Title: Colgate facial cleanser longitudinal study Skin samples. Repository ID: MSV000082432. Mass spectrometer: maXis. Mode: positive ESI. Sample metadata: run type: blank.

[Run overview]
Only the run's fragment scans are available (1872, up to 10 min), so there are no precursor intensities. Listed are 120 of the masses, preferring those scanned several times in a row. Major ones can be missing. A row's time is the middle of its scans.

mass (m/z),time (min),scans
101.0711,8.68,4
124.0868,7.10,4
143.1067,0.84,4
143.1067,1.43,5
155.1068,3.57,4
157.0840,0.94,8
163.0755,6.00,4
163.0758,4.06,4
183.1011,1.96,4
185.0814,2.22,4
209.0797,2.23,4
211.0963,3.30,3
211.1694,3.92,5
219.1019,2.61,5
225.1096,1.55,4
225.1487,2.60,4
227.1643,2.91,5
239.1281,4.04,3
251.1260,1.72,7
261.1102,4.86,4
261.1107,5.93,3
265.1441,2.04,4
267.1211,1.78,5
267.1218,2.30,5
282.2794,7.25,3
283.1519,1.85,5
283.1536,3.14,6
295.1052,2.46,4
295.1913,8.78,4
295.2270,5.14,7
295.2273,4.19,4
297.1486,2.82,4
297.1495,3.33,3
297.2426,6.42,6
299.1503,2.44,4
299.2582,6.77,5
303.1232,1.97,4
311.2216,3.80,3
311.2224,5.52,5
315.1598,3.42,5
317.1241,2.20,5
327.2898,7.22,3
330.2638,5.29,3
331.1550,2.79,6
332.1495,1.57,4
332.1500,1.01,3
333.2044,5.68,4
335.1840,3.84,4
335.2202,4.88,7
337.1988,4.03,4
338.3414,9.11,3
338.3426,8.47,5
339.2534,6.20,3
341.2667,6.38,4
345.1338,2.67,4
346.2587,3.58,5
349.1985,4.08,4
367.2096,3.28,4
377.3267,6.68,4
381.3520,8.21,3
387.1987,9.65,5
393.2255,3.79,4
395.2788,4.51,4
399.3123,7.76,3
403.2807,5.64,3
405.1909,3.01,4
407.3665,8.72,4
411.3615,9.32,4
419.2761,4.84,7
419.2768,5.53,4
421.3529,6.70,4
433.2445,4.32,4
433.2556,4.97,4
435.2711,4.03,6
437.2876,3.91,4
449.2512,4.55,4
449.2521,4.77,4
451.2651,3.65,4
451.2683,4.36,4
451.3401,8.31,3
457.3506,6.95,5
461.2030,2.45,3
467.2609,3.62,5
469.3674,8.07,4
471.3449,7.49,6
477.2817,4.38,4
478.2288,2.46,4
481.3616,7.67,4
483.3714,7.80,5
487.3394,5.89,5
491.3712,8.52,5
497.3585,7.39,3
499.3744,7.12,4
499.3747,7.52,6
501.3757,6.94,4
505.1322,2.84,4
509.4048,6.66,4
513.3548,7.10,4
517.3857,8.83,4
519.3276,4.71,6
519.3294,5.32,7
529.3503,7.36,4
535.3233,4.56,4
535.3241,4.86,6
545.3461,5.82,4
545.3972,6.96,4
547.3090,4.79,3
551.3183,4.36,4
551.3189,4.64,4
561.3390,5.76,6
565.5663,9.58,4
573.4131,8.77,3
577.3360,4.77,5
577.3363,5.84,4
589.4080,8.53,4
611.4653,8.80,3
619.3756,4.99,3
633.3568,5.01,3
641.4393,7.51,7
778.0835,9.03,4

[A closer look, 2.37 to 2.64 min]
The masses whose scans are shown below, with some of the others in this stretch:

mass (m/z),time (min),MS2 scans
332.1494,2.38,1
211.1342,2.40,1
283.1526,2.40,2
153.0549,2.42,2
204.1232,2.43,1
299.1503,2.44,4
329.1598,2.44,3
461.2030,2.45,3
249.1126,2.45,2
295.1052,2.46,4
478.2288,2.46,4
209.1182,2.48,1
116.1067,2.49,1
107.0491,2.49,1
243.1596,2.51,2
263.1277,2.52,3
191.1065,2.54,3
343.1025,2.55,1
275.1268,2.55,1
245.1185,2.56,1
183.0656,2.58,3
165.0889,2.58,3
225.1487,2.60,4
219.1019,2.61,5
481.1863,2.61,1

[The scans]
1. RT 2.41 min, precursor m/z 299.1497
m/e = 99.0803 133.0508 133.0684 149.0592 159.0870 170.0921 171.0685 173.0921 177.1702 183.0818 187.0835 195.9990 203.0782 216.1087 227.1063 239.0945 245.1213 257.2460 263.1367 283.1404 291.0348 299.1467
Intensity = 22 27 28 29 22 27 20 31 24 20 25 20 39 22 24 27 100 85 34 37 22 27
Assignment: Best ion formula, uncertain: C15H23O6+. This scan alone may not settle the call. Much of the strong signal is not assigned to this ion.

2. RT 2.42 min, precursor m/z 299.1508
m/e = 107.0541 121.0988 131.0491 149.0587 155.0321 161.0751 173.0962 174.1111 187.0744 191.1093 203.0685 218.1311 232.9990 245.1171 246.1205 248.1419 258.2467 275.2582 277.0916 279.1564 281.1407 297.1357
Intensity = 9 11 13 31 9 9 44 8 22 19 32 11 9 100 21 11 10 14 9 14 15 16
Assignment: Best ion formula, uncertain: C15H23O6+. This scan alone may not settle the call.

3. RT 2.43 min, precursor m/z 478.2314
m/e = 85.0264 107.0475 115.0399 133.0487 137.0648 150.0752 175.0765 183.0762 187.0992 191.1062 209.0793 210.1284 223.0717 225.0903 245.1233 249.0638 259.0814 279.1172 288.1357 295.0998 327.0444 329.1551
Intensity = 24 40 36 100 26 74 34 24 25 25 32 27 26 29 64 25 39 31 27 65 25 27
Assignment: Ion formula C21H36NO11+; adduct and structure open. This scan alone may not settle the call.

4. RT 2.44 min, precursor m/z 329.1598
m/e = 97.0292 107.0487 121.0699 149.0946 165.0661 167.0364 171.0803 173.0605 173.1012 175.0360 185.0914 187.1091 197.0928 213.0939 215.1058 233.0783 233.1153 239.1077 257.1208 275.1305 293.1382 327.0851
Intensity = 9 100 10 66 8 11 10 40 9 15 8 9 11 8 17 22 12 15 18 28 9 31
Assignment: Likely formula C16H24O7 ([M+H]+, ion C16H25O7+).
Structure candidates for C16H24O7 [M+H]+, most likely first: Rhododendrin, CC(CCc1ccc(O)cc1)OC1OC(CO)C(O)C(O)C1O, p=0.38; CC(O)CCc1ccc(OC2OC(CO)C(O)C(O)C2O)cc1, p=0.05; not listed, p=0.57

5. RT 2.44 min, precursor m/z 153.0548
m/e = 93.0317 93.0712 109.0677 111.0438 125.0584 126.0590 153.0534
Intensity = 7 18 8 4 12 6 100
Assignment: Ion formula C8H9O3+; adduct and structure open. This scan alone may not settle the call.

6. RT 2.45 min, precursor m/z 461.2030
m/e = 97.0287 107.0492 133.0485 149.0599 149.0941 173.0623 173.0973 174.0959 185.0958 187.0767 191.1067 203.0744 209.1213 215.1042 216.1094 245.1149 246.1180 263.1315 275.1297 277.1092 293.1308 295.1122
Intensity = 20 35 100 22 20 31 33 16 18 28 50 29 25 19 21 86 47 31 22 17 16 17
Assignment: Ion formula C21H33O11+; adduct and structure open. This scan alone may not settle the call.

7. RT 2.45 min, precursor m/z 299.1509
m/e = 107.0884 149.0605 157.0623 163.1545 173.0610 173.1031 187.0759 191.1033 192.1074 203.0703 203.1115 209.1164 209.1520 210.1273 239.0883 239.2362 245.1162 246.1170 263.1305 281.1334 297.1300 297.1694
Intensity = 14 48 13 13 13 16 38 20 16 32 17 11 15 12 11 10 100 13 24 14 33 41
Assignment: Best ion formula, uncertain: C15H23O6+. This scan alone may not settle the call.

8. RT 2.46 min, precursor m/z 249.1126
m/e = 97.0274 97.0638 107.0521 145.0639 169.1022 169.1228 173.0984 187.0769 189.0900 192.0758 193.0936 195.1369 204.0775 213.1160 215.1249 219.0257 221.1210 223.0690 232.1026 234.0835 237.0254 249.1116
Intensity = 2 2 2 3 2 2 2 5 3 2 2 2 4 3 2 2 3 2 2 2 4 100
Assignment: Best ion formula, uncertain: C14H17O4+.

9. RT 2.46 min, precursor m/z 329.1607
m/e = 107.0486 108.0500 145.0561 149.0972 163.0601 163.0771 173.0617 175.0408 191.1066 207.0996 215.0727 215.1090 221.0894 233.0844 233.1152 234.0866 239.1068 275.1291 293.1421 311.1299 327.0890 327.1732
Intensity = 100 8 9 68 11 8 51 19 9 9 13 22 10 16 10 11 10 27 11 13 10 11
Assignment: Best ion formula, uncertain: C16H25O7+. This scan alone may not settle the call.

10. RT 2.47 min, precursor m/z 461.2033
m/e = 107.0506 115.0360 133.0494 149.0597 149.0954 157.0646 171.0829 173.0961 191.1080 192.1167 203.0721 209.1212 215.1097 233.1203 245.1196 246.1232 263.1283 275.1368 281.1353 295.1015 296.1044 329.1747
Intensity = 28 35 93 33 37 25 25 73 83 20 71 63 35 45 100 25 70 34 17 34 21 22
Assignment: Assigned product ions: 295.1015 C11H19O9+, 263.1283 C15H19O4+, 173.0961 C12H13O+, 149.0954 C10H13O+, 149.0597 C9H9O2+, 133.0494 C5H9O4+. Best ion formula, uncertain: C21H33O11+.

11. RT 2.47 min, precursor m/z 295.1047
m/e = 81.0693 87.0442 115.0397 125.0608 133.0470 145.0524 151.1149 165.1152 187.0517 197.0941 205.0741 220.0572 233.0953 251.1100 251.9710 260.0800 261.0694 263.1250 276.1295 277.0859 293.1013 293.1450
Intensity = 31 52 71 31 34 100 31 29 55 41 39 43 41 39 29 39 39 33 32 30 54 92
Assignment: Small ions: 125.0608 C7H9O2+, 87.0442 C4H7O2+.

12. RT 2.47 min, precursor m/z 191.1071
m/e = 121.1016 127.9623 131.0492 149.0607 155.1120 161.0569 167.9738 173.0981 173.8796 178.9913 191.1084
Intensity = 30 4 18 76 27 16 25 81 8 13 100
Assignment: Losses from the precursor: C3H6 to 149.0607. Small ions: 121.1016 C9H13+.

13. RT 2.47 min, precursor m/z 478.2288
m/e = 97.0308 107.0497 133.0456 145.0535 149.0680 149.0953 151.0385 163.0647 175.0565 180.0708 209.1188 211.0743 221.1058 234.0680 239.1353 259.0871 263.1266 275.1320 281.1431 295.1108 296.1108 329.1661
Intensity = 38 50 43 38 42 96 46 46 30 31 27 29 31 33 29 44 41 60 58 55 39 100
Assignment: Best ion formula, uncertain: C21H36NO11+.

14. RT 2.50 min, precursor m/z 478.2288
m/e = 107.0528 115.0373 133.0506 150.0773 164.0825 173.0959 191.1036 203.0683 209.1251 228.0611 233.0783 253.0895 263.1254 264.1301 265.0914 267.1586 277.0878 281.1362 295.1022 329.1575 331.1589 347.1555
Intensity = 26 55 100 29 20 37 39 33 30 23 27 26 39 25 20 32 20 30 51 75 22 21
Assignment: Assigned ions: 329.1575 C16H25O7+, 295.1022 C11H19O9+, 173.0959 C12H13O+, 133.0506 C5H9O4+. Best ion formula, uncertain: C21H36NO11+.

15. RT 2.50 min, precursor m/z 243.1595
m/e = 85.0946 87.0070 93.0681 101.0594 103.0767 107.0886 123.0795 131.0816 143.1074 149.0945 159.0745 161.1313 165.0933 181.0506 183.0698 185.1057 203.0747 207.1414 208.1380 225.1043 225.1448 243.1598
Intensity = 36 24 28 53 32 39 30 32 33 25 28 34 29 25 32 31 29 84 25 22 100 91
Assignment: Best ion formula, uncertain: C13H23O4+. Much of the strong signal is not assigned to this ion.

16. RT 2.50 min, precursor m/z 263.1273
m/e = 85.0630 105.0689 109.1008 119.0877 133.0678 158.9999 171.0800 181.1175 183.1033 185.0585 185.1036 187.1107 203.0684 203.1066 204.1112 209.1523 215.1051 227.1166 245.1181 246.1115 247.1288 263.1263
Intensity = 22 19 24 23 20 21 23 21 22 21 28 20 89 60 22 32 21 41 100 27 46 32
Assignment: Fragment formulas: 245.1181 C15H17O3+, 215.1051 C14H15O2+, 203.1066 C13H15O2+, 203.0684 C12H11O3+, 171.0800 C12H11O+, 109.1008 C8H13+. Ion formula C15H19O4+; adduct and structure open. Much of the strong signal is not assigned to this ion.

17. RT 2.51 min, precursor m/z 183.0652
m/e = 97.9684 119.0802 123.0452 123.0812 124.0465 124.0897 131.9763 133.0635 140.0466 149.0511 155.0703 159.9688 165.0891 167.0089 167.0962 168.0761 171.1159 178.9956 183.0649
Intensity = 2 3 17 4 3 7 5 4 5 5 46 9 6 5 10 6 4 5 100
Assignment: Likely formula C9H10O4 ([M+H]+, ion C9H11O4+).

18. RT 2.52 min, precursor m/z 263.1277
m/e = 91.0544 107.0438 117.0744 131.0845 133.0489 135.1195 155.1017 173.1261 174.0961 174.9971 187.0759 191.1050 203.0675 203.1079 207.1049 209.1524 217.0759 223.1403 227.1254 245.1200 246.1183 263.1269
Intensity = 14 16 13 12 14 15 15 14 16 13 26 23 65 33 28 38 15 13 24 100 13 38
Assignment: Fragment formulas: 203.1079 C13H15O2+, 191.1050 C12H15O2+, 187.0759 C12H11O2+, 133.0489 C5H9O4+, 131.0845 C10H11+, 91.0544 C7H7+. Ion formula C15H19O4+; adduct and structure open. Much of the strong signal is not assigned to this ion.

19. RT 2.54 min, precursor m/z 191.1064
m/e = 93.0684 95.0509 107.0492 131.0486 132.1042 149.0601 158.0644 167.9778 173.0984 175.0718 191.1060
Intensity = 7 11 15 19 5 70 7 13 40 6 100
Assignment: Ion formula C12H15O2+; adduct and structure open. This scan alone may not settle the call.

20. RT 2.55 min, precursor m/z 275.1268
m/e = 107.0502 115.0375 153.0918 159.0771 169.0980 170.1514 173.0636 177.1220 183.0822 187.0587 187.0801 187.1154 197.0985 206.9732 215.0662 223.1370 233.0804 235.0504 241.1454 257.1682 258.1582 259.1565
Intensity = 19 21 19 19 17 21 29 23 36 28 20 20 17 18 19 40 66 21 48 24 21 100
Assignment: Assigned product ions: 233.0804 C13H13O4+, 115.0375 C5H7O3+. Best ion formula, uncertain: C16H19O4+. Much of the strong signal is not assigned to this ion.

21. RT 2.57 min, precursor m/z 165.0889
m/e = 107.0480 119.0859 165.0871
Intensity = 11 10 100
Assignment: Best ion formula, uncertain: C8H14NaO2+. Another ion of the same compound would help confirm this.

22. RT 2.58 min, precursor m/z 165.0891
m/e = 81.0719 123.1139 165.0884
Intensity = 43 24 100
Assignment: Best ion formula, uncertain: C8H14NaO2+. Another ion of the same compound would help confirm this.

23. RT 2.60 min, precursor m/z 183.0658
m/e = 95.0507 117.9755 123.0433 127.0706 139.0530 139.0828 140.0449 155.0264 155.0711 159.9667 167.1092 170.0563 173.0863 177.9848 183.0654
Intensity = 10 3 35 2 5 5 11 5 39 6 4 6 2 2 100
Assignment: [M+H]+ of C9H10O4; a weak lead is Syringaldehyde, COc1cc(C=O)cc(OC)c1O or something close to it. Class: Phenols. This scan alone may not settle the call.
Structure candidates for C9H10O4 [M+H]+, most likely first: Syringaldehyde, COc1cc(C=O)cc(OC)c1O, p=0.23; COC1=C(OC)C2OC2(C=O)C=C1, p=0.06; not listed, p=0.71

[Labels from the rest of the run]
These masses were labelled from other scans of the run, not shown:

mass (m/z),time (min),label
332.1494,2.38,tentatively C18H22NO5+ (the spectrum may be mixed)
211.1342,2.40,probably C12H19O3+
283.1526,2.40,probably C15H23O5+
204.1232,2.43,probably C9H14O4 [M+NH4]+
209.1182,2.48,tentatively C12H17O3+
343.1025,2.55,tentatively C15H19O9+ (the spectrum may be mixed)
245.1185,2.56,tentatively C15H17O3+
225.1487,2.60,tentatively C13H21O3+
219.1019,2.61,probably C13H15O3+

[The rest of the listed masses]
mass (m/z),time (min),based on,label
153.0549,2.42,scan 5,probably C8H9O3+
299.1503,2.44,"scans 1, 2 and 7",tentatively C15H23O6+ (the spectrum may be mixed)
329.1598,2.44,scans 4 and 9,probably C16H24O7 [M+H]+
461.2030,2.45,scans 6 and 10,probably C21H33O11+
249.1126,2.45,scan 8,tentatively C14H17O4+
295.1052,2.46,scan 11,no label
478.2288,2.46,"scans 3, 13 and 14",probably C21H36NO11+
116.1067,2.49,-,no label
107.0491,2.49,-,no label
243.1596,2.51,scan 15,tentatively C13H23O4+ (the spectrum may be mixed)
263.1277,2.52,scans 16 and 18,probably C15H19O4+ (the spectrum may be mixed)
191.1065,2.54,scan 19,probably C12H15O2+
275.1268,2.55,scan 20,tentatively C16H19O4+ (the spectrum may be mixed)
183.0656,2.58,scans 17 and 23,"tentatively Syringaldehyde or an isomer, C9H10O4 [M+H]+"
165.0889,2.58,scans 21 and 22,tentatively C8H14NaO2+
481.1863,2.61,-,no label